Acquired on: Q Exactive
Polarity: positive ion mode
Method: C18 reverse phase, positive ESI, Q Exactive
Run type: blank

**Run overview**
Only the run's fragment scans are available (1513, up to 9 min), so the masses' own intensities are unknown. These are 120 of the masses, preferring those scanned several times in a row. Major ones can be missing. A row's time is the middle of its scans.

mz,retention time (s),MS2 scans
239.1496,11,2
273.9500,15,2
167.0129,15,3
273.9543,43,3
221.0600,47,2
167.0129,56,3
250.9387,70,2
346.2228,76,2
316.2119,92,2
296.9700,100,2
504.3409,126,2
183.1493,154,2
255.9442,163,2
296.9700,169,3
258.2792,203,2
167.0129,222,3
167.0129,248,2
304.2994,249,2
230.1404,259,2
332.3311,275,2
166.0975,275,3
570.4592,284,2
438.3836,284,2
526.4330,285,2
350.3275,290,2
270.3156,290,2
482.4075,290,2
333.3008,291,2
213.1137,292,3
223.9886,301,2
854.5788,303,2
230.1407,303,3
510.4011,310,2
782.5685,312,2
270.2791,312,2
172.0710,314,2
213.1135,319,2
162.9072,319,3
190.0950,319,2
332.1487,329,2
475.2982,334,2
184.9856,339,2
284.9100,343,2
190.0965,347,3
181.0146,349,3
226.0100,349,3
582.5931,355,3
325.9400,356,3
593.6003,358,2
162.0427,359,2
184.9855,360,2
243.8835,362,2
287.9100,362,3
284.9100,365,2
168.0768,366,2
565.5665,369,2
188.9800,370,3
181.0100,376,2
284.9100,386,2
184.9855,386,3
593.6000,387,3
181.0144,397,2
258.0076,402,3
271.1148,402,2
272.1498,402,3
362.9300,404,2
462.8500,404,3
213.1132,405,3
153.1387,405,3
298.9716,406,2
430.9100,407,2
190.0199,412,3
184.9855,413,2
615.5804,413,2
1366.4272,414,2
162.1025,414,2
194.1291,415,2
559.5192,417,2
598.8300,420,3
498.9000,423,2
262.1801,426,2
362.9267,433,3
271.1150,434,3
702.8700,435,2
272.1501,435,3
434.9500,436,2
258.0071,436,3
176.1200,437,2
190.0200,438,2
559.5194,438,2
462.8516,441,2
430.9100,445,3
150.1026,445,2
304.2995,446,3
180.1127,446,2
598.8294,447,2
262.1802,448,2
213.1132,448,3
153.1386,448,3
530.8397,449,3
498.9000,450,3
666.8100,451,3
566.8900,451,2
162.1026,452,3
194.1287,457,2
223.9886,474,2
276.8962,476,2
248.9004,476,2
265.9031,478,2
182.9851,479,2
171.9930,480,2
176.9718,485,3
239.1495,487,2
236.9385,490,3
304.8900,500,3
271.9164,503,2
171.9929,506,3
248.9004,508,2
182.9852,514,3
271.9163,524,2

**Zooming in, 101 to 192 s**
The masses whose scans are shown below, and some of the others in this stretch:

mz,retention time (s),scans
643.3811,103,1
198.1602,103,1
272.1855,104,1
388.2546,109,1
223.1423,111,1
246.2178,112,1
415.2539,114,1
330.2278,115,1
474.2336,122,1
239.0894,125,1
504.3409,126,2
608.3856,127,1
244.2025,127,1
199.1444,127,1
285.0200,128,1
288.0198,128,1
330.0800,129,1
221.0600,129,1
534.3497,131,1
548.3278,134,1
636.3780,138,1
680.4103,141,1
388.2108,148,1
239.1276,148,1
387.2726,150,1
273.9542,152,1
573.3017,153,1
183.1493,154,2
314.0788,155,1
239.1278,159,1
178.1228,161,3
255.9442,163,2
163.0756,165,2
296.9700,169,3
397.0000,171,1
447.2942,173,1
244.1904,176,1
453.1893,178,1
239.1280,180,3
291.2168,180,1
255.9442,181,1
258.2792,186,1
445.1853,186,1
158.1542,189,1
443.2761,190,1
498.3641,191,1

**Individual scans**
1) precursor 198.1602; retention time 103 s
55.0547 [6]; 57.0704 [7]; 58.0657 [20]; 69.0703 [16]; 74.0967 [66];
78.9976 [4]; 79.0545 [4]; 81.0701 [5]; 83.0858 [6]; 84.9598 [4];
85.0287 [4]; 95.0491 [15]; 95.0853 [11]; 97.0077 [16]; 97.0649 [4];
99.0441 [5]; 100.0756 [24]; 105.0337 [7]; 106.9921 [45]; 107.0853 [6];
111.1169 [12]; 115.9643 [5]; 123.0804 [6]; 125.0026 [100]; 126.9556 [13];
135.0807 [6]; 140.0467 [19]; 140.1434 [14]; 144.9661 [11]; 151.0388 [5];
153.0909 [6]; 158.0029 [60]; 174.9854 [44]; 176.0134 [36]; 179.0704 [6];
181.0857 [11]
Low-mass fragments fit 140.1434 C9H18N+, 111.1169 C8H15+, 74.0967 C4H12N+, 69.0703 C5H9+, 58.0657 C3H8N+. No formula scored well. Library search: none.

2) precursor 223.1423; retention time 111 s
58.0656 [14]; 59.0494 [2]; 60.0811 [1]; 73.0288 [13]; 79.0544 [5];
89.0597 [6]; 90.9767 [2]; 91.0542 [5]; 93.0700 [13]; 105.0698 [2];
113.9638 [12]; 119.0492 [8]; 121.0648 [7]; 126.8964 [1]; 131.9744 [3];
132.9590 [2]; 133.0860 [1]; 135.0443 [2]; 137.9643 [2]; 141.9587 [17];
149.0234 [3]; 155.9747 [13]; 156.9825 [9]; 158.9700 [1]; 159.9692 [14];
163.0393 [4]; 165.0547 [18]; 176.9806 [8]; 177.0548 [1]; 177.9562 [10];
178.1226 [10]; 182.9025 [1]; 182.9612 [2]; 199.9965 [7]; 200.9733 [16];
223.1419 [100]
Low-mass fragments fit 93.0700 C7H9+, 91.0542 C7H7+, 89.0597 C4H9O2+, 73.0288 C3H5O2+, 58.0656 C3H8N+. Often a marker: 91.0542 (benzyl or tropylium), 89.0597 (polyethylene glycol unit); isomers are possible. No formula scored well. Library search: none.

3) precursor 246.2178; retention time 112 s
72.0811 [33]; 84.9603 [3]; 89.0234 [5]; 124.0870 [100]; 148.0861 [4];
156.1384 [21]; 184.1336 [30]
Low-mass fragments fit 72.0811 C4H10N+. Tentative formulas, best first: C12H28N3O2+, score 0.39. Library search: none.

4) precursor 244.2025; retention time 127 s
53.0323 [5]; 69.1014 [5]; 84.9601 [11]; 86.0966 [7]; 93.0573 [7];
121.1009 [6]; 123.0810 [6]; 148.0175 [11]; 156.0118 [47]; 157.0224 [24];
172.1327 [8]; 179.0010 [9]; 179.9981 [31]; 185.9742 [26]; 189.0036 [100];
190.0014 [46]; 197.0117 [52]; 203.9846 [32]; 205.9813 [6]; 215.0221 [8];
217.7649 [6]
Low-mass fragments fit 121.1009 C9H13+, 86.0966 C5H12N+. No formula scored well. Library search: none.

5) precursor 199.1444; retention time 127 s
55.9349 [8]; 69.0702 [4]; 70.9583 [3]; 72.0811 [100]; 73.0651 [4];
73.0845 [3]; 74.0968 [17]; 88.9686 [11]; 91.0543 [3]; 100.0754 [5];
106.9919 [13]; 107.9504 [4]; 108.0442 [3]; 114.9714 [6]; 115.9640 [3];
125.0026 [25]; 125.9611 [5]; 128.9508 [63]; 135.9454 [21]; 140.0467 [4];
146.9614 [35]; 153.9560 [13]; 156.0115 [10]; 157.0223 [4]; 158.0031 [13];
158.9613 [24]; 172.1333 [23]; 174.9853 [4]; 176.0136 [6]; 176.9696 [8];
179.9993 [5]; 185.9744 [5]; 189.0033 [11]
Precursor loses HCN to 172.1333. Fragment formulas: 172.1333 C9H18NO2+, 100.0754 C5H10NO+, 74.0968 C4H12N+, 72.0811 C4H10N+. Ion formula probably C10H19N2O2+. Much of the strong signal is not assigned to this ion.

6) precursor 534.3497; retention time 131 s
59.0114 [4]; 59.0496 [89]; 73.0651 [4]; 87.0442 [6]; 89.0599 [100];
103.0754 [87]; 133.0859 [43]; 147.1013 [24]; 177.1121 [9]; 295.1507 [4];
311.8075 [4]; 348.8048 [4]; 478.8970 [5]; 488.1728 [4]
Assigned product ions: 103.0754 C5H11O2+, 89.0599 C4H9O2+, 59.0496 C3H7O+. Likely COCCOCCOCCOCCOCCOCCOCCOCCOCCOCCOCCO (C23H48O12, [M+NH4]+).
Structure candidates for C23H48O12 [M+NH4]+, most likely first: COCCOCCOCCOCCOCCOCCOCCOCCOCCOCCOCCO 0.72; something else 0.28

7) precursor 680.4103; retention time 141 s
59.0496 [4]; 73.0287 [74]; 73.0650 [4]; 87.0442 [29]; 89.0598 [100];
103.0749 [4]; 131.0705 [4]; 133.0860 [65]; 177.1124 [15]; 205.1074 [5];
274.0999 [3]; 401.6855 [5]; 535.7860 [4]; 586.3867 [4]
Low-mass fragments fit 89.0598 C4H9O2+, 87.0442 C4H7O2+, 73.0287 C3H5O2+. Often a marker: 89.0598 (polyethylene glycol unit); isomers are possible. Tentative formulas, best first: C33H63NO11P+, score 0.11. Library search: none.

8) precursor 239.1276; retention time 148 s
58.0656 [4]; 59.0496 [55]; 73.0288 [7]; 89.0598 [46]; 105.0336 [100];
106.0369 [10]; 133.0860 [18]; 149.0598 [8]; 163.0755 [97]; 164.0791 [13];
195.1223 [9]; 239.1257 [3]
Ion C13H19O4+, likely [M+H]+ of C13H18O4; structure open.
Structure candidates for C13H18O4 [M+H]+, most likely first: 2-[2-(2-methoxyethoxy)ethoxy]-1-phenylethanone, COCCOCCOCC(=O)c1ccccc1 0.14; 1-(2-hydroxypropoxy)propan-2-yl benzoate, CC(O)COCC(C)OC(=O)c1ccccc1 0.09; something else 0.77

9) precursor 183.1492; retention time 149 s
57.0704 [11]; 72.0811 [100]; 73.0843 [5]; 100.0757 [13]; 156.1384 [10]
Ion formula C10H19N2O+; adduct and structure open.

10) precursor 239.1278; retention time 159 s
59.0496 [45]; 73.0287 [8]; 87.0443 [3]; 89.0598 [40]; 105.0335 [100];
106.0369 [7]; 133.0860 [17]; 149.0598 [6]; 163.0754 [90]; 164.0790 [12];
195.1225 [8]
Assigned ions: 163.0754 C10H11O2+, 105.0335 C7H5O+, 59.0496 C3H7O+. Ion C13H19O4+, likely [M+H]+ of C13H18O4; structure open.
Structure candidates for C13H18O4 [M+H]+, most likely first: 2-[2-(2-methoxyethoxy)ethoxy]-1-phenylethanone, COCCOCCOCC(=O)c1ccccc1 0.14; 1-(2-hydroxypropoxy)propan-2-yl benzoate, CC(O)COCC(C)OC(=O)c1ccccc1 0.09; something else 0.77

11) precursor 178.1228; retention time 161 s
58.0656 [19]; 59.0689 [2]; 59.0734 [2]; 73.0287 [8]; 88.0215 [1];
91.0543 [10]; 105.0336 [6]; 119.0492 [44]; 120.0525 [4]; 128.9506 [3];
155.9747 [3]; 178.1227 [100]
Ion formula C11H16NO+; adduct and structure open.
Structure candidates for C11H16NO [M]+, most likely first: (3-formylphenyl)methyl-trimethylazanium, C[N+](C)(C)Cc1cccc(C=O)c1 0.34; (2-formylphenyl)methyl-trimethylazanium, C[N+](C)(C)Cc1ccccc1C=O 0.27; trimethyl(phenacyl)azanium, C[N+](C)(C)CC(=O)c1ccccc1 0.16; (4-formylphenyl)methyl-trimethylazanium, C[N+](C)(C)Cc1ccc(C=O)cc1 0.04; something else 0.19

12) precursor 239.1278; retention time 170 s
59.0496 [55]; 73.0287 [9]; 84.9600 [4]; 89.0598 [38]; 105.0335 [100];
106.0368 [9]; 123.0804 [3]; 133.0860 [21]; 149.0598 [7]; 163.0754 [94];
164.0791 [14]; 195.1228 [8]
Ion C13H19O4+, likely [M+H]+ of C13H18O4; structure open.
Structure candidates for C13H18O4 [M+H]+, most likely first: 2-[2-(2-methoxyethoxy)ethoxy]-1-phenylethanone, COCCOCCOCC(=O)c1ccccc1 0.14; 1-(2-hydroxypropoxy)propan-2-yl benzoate, CC(O)COCC(C)OC(=O)c1ccccc1 0.09; something else 0.77

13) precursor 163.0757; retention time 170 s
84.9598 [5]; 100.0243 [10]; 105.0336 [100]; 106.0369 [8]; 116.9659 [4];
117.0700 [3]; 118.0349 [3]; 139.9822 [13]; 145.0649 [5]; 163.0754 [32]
Fragment formulas: 145.0649 C10H9O+, 105.0336 C7H5O+. Ion formula C10H11O2+; adduct and structure open. Possibly formed in the source.

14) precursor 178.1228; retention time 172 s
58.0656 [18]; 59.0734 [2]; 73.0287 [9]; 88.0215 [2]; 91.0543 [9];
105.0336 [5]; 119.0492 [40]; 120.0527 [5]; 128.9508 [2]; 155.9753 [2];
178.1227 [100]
Ion formula C11H16NO+; adduct and structure open.
Structure candidates for C11H16NO [M]+, most likely first: (3-formylphenyl)methyl-trimethylazanium, C[N+](C)(C)Cc1cccc(C=O)c1 0.34; (2-formylphenyl)methyl-trimethylazanium, C[N+](C)(C)Cc1ccccc1C=O 0.27; trimethyl(phenacyl)azanium, C[N+](C)(C)CC(=O)c1ccccc1 0.16; (4-formylphenyl)methyl-trimethylazanium, C[N+](C)(C)Cc1ccc(C=O)cc1 0.04; something else 0.19

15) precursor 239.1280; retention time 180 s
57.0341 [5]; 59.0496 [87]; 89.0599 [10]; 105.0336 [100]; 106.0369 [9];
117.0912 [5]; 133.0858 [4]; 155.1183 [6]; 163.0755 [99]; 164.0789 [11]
Assigned product ions: 163.0755 C10H11O2+, 105.0336 C7H5O+, 89.0599 C4H9O2+, 59.0496 C3H7O+. Ion C13H19O4+, likely [M+H]+ of C13H18O4; structure open.
Structure candidates for C13H18O4 [M+H]+, most likely first: 2-[2-(2-methoxyethoxy)ethoxy]-1-phenylethanone, COCCOCCOCC(=O)c1ccccc1 0.14; 1-(2-hydroxypropoxy)propan-2-yl benzoate, CC(O)COCC(C)OC(=O)c1ccccc1 0.09; something else 0.77

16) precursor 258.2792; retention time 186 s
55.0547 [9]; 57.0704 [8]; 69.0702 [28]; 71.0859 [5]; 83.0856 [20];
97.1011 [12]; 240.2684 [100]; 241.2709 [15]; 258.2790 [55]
Assigned ions: 240.2684 C16H34N+, 97.1011 C7H13+, 83.0856 C6H11+, 69.0702 C5H9+, 57.0704 C4H9+, 55.0547 C4H7+. Ion C16H36NO+, likely [M+H]+ of C16H35NO; structure open.
Structure candidates for C16H35NO [M+H]+, most likely first: 1-aminohexadecan-2-ol, CCCCCCCCCCCCCCC(O)CN 0.22; CCCCCCCCCCCCC(O)CCCN (in silico) 0.03; something else 0.75

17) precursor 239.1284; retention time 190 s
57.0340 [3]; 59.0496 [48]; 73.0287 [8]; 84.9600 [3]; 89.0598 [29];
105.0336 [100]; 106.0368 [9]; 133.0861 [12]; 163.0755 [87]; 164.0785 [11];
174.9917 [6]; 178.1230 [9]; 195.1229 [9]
Fragment formulas: 163.0755 C10H11O2+, 133.0861 C6H13O3+, 105.0336 C7H5O+, 89.0598 C4H9O2+, 73.0287 C3H5O2+, 59.0496 C3H7O+. Ion C13H19O4+, likely [M+H]+ of C13H18O4; structure open.
Structure candidates for C13H18O4 [M+H]+, most likely first: 2-[2-(2-methoxyethoxy)ethoxy]-1-phenylethanone, COCCOCCOCC(=O)c1ccccc1 0.14; 1-(2-hydroxypropoxy)propan-2-yl benzoate, CC(O)COCC(C)OC(=O)c1ccccc1 0.09; something else 0.77

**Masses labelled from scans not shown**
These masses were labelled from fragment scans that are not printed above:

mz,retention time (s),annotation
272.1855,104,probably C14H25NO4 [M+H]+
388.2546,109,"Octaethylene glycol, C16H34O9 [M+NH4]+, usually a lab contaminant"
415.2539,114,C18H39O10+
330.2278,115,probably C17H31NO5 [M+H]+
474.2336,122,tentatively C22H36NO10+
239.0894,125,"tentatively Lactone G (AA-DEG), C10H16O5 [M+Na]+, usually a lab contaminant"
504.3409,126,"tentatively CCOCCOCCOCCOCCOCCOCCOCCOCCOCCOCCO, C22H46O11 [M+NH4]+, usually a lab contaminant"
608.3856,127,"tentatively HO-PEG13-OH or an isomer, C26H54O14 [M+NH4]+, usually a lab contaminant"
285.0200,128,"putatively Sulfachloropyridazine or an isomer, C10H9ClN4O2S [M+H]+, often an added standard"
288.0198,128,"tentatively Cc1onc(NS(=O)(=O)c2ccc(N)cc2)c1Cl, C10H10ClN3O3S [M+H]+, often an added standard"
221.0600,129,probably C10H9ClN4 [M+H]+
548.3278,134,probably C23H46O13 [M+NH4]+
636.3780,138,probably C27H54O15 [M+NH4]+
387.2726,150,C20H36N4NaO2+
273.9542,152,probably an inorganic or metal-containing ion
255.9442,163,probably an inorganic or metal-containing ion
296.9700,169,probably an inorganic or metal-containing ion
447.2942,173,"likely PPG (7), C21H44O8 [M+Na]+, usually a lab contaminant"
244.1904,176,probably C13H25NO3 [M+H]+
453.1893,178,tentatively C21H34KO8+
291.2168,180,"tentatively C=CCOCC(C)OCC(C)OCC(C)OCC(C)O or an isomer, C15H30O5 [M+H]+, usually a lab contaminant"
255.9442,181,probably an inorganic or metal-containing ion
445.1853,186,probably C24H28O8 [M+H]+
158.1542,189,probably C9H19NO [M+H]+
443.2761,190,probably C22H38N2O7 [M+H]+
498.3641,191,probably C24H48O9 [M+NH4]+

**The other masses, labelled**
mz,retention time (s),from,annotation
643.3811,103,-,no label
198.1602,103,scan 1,no label
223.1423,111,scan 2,no label
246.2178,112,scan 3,no label
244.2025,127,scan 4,no label
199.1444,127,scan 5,tentatively C10H19N2O2+ (the spectrum may be mixed)
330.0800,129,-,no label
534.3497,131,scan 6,"likely COCCOCCOCCOCCOCCOCCOCCOCCOCCOCCOCCO, C23H48O12 [M+NH4]+, usually a lab contaminant"
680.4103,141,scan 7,no label
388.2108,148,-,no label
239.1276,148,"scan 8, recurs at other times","probably C13H18O4 [M+H]+ (perhaps background, or a peak's tail)"
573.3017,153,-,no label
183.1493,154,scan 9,C10H19N2O+
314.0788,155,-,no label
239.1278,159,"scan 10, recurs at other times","probably C13H18O4 [M+H]+ (perhaps background, or a peak's tail)"
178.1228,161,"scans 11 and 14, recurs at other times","C11H16NO+ (perhaps background, or a peak's tail)"
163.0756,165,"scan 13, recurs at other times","C10H11O2+ (perhaps background, or a peak's tail)"
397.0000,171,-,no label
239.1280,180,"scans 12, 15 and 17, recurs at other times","probably C13H18O4 [M+H]+ (perhaps background, or a peak's tail)"
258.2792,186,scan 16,probably C16H35NO [M+H]+